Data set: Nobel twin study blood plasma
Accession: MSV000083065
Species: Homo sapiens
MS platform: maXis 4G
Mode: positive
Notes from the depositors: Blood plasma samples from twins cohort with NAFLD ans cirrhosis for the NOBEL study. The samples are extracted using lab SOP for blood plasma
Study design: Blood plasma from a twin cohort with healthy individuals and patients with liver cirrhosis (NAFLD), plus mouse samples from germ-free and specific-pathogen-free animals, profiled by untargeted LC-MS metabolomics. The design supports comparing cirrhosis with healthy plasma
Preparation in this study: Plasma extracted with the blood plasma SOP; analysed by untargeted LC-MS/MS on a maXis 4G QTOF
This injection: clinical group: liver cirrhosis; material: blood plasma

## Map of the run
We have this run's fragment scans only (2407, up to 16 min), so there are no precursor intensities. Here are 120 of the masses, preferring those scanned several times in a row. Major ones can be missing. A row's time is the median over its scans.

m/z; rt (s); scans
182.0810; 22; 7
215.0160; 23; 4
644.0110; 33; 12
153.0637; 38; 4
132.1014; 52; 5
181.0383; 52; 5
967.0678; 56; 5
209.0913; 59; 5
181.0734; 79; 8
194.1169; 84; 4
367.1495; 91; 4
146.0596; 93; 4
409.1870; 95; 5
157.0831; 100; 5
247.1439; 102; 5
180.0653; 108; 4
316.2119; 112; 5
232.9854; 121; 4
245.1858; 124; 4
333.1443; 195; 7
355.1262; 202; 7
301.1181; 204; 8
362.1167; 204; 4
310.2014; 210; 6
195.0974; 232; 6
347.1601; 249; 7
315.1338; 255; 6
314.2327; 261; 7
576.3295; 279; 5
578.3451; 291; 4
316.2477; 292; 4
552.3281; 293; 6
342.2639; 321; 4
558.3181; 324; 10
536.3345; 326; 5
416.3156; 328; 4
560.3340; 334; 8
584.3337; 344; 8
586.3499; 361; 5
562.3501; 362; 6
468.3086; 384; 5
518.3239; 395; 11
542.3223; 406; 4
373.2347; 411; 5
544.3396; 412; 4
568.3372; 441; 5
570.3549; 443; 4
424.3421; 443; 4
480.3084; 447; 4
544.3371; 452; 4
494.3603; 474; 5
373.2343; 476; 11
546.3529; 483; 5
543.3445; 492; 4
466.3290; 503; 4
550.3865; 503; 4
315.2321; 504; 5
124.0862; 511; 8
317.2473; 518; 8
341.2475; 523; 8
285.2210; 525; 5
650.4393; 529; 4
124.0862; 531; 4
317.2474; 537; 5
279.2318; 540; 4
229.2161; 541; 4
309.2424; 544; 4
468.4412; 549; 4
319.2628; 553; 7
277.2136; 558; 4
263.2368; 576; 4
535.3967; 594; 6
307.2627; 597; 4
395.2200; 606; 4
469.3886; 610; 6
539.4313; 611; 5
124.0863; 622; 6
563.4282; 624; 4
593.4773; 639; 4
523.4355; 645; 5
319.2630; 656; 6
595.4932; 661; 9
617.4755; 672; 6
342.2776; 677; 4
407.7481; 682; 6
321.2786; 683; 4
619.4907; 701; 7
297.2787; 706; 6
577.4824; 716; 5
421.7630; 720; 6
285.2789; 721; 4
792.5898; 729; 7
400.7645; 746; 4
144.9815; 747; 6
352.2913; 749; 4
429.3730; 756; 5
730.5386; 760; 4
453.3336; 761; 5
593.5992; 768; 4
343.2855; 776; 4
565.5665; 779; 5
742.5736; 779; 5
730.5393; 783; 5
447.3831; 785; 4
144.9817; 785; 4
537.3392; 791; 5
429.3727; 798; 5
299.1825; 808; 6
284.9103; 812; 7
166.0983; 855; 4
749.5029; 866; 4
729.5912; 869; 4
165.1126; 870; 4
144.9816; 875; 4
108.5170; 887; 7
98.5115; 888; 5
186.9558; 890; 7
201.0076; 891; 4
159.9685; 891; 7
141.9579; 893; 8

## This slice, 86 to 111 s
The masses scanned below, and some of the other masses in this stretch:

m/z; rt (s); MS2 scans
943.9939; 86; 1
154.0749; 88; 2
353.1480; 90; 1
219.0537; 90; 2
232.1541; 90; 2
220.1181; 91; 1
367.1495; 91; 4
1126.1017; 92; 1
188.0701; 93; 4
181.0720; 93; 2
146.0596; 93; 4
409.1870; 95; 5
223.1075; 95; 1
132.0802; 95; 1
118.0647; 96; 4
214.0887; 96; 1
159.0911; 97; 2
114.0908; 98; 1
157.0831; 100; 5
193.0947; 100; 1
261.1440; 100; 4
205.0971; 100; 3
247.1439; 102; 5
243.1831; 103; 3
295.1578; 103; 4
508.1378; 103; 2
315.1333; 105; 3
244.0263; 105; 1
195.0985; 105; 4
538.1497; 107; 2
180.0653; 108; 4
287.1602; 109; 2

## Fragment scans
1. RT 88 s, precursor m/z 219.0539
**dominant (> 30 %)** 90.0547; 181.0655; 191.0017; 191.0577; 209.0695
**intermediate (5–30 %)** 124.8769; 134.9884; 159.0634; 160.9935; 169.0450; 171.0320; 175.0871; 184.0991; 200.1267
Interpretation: Losses from the precursor: CO to 191.0577. Low-mass fragments fit 90.0547 C3H8NO2+. No formula scored well. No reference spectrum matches.

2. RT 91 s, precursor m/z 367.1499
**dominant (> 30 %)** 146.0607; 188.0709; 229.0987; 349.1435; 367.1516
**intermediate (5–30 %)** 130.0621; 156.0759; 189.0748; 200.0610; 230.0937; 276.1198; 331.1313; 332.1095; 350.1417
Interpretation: Low-mass fragments fit 156.0759 C6H10N3O2+. No formula scored well. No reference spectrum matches.

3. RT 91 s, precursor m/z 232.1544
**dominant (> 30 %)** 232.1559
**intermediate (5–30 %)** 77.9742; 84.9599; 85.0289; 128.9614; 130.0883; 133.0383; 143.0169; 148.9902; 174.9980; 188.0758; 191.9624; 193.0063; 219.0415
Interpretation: No formula scored well. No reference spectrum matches.

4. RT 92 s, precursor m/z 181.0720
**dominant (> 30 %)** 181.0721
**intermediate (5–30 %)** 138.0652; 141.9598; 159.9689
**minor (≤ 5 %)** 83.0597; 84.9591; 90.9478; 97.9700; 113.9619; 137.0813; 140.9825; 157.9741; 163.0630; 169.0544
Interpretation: Tentatively Theobromine, Cn1cnc2c1c(=O)[nH]c(=O)n2C (C7H8N4O2, [M+H]+).

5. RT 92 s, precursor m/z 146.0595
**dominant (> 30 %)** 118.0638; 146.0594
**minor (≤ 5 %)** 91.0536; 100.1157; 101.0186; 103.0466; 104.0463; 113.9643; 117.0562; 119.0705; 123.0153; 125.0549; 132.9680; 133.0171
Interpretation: Tentative composition C9H8NO+. This scan alone may not settle the call. Estimated probability 0.88.
Peak formulas, by exact mass:
91.0536 C7H7+
118.0638 C8H8N+
146.0594 C9H8NO+ (precursor)

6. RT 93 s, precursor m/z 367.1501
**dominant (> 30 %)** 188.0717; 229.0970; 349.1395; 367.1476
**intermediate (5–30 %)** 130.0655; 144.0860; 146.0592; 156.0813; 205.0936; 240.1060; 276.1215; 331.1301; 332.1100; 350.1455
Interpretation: Tentative composition C17H23N2O7+.

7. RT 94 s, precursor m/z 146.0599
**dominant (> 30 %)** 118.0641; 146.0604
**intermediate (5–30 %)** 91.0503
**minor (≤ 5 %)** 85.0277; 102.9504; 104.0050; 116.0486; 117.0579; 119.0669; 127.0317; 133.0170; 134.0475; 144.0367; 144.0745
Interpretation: Composition C9H8NO+; not identified further. This scan alone may not settle the call. Estimated probability 0.98.
Peak formulas, by exact mass:
118.0641 C8H8N+
146.0604 C9H8NO+ (precursor)

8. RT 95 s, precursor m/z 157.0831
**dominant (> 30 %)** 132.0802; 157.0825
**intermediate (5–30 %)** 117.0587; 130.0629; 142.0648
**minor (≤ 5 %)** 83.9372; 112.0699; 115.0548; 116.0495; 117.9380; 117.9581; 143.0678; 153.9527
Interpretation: No formula scored well. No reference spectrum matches.

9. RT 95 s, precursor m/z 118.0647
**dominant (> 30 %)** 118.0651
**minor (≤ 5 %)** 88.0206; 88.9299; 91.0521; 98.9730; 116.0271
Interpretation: Composition C8H8N+; not identified further. This scan alone may not settle the call.

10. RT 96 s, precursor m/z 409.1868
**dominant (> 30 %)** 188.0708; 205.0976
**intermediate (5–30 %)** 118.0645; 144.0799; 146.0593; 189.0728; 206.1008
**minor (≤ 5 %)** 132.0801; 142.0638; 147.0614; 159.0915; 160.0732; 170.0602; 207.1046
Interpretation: Composition C22H25N4O4+; not identified further. This scan alone may not settle the call.

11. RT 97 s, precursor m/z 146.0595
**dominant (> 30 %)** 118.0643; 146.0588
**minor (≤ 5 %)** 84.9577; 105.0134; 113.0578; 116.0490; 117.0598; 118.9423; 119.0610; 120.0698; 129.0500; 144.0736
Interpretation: Composition C9H8NO+; not identified further. This scan alone may not settle the call. Estimated probability 0.95.
Peak formulas, by exact mass:
118.0643 C8H8N+
146.0588 C9H8NO+ (precursor)

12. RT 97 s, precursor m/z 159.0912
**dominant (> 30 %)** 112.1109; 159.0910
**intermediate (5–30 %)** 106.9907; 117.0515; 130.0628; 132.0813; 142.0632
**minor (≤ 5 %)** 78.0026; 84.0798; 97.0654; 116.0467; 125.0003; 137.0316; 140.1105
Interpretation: Composition C10H11N2+; not identified further. This scan alone may not settle the call.

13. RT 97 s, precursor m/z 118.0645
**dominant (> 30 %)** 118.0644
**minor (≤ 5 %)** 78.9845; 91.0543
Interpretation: Composition C8H8N+; not identified further. This scan alone may not settle the call.

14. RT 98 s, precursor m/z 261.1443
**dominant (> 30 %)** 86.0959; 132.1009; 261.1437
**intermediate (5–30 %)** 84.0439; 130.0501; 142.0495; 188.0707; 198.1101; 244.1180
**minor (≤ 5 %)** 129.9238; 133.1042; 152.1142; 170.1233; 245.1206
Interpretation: [M+H]+ of C11H20N2O5; a weak lead is gamma-Glutamylleucine, CC(C)CC(NC(=O)CCC(N)C(=O)O)C(=O)O or something close to it. Estimated probability 0.54. Likely class: Carboxylic acids and derivatives.
Peak formulas, by exact mass:
84.0439 C4H6NO+
86.0959 C5H12N+
130.0501 C5H8NO3+
132.1009 C6H14NO2+
142.0495 C6H8NO3+
261.1437 C11H21N2O5+ (precursor)

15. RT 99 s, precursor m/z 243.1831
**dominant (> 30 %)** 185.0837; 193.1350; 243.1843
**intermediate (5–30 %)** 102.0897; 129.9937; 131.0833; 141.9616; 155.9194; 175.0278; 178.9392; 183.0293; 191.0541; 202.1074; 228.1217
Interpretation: No formula scored well. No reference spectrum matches.

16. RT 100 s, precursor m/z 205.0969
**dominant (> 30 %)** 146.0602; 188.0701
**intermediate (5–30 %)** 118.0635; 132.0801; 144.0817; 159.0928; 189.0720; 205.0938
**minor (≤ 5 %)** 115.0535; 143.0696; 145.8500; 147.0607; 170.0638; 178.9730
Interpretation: Likely Tryptophan, NC(Cc1c[nH]c2ccccc12)C(=O)O (C11H12N2O2, [M+H]+). Estimated probability 0.84. Likely class: Indoles and derivatives. This scan alone may not settle the call.
Candidates for C11H12N2O2 [M+H]+, with the chance of each:
Tryptophan, NC(Cc1c[nH]c2ccccc12)C(=O)O (0.84)
other (0.16)
Peak formulas, by exact mass:
132.0801 C9H10N+ from *Cc1c[nH]c2ccccc12
146.0602 C9H8NO+
188.0701 C11H10NO2+

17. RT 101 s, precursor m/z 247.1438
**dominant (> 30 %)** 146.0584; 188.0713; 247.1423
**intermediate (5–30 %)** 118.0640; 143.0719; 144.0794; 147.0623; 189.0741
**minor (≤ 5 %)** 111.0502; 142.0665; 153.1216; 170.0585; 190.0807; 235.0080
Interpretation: Composition C14H19N2O2+; not identified further. This scan alone may not settle the call.

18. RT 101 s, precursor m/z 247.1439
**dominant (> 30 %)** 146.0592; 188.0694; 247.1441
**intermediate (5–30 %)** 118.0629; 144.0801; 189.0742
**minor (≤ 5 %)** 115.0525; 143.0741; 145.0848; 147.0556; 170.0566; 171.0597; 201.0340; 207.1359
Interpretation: Composition C14H19N2O2+; not identified further. This scan alone may not settle the call. Estimated probability 0.97.
Peak formulas, by exact mass:
144.0801 C10H10N+
146.0592 C9H8NO+
188.0694 C11H10NO2+
247.1441 C14H19N2O2+ (precursor)

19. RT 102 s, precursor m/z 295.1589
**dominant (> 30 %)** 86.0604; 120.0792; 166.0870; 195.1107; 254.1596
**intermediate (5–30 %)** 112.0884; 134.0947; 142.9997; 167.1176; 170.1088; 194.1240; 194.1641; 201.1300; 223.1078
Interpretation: Low-mass fragments fit 167.1176 C9H15N2O+. No formula scored well. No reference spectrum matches.

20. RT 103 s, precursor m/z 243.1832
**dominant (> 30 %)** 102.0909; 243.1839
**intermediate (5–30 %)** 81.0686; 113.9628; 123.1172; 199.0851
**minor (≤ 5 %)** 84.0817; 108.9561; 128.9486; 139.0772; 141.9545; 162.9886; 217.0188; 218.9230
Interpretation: No formula scored well. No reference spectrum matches.

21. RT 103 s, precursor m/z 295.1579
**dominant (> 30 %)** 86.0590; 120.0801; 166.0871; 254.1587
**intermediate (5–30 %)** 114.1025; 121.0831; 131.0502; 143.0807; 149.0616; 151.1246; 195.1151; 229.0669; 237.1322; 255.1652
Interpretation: Low-mass fragments fit 120.0801 C8H10N+, 114.1025 C5H12N3+. Commonly read as 120.0801 (phenylalanine immonium), though other structures fit. No formula scored well. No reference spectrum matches.

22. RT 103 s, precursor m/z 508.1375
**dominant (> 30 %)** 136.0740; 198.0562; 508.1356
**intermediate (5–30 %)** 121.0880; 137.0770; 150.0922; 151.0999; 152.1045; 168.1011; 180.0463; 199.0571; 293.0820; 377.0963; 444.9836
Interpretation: Tentative composition C22H26N3O9S+.

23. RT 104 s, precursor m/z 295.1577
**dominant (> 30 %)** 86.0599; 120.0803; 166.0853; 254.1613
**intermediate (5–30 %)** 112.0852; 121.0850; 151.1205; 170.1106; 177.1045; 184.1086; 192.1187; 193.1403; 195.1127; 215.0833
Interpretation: Low-mass fragments fit 120.0803 C8H10N+, 86.0599 C4H8NO+. Commonly read as 120.0803 (phenylalanine immonium), though other structures fit. No formula scored well. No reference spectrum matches.

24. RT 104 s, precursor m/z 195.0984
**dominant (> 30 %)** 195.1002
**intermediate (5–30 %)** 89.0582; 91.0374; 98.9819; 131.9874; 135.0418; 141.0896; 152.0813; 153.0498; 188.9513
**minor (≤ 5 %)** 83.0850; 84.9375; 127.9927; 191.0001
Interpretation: Low-mass fragments fit 152.0813 C7H10N3O+, 83.0850 C6H11+. No formula scored well. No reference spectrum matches.

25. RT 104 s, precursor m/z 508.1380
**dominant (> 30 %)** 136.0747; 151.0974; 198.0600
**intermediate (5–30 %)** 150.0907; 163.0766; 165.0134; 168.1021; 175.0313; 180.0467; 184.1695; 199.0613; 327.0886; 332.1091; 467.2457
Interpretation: Tentative composition C22H26N3O9S+. Estimated probability 0.69.
Candidates for C22H25N3O9S [M+H]+, with the chance of each:
COc1c(C)cnc(CS(=O)c2nc3ccc(OC4OC(C(=O)O)C(O)C(O)C4O)cc3[nH]2)c1C (in silico) (0.11)
COc1c(C)cnc(CS(=O)c2nc3ccc(O)cc3n2C2OC(C(=O)O)C(O)C(O)C2O)c1C (in silico) (0.06)
other (0.83)
Peak formulas, by exact mass:
136.0747 C8H10NO+
150.0907 C9H12NO+
165.0134 C3H5N2O6+
168.1021 C9H14NO2+
175.0313 C9H7N2S+
180.0467 C9H10NOS+
198.0600 C5H12NO7+
327.0886 C15H19O6S+
332.1091 C21H18NOS+

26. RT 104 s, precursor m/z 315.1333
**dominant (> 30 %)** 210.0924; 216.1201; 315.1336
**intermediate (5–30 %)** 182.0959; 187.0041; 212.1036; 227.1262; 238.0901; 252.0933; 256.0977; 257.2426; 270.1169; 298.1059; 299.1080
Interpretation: Tentative composition C17H19N2O4+. This scan alone may not settle the call.

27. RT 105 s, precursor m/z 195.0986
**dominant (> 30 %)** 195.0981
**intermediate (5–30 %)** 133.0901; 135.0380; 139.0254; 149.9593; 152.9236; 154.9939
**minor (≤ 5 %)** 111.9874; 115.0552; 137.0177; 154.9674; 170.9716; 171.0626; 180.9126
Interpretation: Tentative composition C9H16NaO3+. This scan alone may not settle the call.

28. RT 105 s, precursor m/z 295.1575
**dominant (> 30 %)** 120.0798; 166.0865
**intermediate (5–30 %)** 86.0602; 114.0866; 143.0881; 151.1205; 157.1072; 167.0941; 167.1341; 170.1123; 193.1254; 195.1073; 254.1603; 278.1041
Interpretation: Low-mass fragments fit 157.1072 C6H13N4O+, 120.0798 C8H10N+, 86.0602 C4H8NO+. Commonly read as 120.0798 (phenylalanine immonium), though other structures fit. No formula scored well. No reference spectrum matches.

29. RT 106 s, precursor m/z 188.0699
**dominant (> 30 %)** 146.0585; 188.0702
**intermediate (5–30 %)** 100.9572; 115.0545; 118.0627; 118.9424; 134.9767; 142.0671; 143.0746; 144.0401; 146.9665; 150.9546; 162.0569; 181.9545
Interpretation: Composition C11H10NO2+; not identified further. This scan alone may not settle the call.

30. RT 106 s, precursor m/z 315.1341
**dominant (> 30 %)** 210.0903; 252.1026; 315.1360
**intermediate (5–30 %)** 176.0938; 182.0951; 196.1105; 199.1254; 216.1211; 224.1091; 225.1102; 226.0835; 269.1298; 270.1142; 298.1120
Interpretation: No formula scored well. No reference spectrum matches.

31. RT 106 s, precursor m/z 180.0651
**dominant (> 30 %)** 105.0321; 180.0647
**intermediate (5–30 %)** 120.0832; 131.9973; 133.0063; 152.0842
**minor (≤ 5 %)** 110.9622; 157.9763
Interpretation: Composition C9H10NO3+; not identified further. This scan alone may not settle the call. Estimated probability 0.98.
Peak formulas, by exact mass:
105.0321 C7H5O+
180.0647 C9H10NO3+ (precursor)

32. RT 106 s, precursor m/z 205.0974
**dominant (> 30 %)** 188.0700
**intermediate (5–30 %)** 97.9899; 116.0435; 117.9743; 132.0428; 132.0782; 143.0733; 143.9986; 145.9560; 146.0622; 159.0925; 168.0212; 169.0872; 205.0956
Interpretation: C11H13N2O2+; most likely C11H12N2O2 as [M+H]+. No structure assigned. Estimated probability 0.75.
Candidates for C11H12N2O2 [M+H]+, with the chance of each:
Tryptophan, NC(Cc1c[nH]c2ccccc12)C(=O)O (0.16)
other (0.84)
Peak formulas, by exact mass:
132.0428 C8H6NO+
143.0733 C10H9N+•
188.0700 C11H10NO2+
205.0956 C11H13N2O2+ (precursor)

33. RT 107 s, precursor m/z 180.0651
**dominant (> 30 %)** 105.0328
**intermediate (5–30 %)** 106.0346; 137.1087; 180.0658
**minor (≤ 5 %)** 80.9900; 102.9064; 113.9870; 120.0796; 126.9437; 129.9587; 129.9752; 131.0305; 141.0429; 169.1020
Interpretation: Composition C9H10NO3+; not identified further. Estimated probability 0.98. Likely class: Benzene and substituted derivatives. This scan alone may not settle the call.
Peak formulas, by exact mass:
105.0328 C7H5O+
180.0658 C9H10NO3+ (precursor)

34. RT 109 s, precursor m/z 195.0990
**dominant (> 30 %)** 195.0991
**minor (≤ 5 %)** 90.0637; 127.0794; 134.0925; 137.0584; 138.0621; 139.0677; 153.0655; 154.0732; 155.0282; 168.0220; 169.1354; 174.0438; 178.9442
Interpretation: Tentative composition C9H16NaO3+. This scan alone may not settle the call.

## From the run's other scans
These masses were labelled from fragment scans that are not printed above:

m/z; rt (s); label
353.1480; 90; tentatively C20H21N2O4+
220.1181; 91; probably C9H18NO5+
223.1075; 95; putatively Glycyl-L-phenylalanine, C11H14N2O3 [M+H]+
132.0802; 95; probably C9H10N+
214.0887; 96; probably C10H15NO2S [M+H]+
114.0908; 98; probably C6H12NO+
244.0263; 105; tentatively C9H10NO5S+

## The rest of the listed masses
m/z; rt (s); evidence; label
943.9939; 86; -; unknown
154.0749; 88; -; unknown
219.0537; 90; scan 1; unknown
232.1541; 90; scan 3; unknown
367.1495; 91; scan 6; tentatively C17H23N2O7+
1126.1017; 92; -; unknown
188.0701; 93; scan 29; probably C11H10NO2+
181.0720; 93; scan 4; tentatively Theobromine, C7H8N4O2 [M+H]+
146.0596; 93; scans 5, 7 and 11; tentatively C9H8NO+
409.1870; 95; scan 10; probably C22H25N4O4+
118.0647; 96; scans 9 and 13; probably C8H8N+
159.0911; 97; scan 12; probably C10H11N2+
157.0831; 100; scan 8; unknown
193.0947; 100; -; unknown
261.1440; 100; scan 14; tentatively gamma-Glutamylleucine or an isomer, C11H20N2O5 [M+H]+
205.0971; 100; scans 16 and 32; likely Tryptophan, C11H12N2O2 [M+H]+
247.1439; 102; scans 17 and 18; probably C14H19N2O2+
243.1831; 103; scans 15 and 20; unknown
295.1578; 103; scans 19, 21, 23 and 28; unknown
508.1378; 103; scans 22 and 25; tentatively C22H26N3O9S+
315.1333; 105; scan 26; tentatively C17H19N2O4+
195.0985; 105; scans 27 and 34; tentatively C9H16NaO3+
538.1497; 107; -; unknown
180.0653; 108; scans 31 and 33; probably C9H10NO3+
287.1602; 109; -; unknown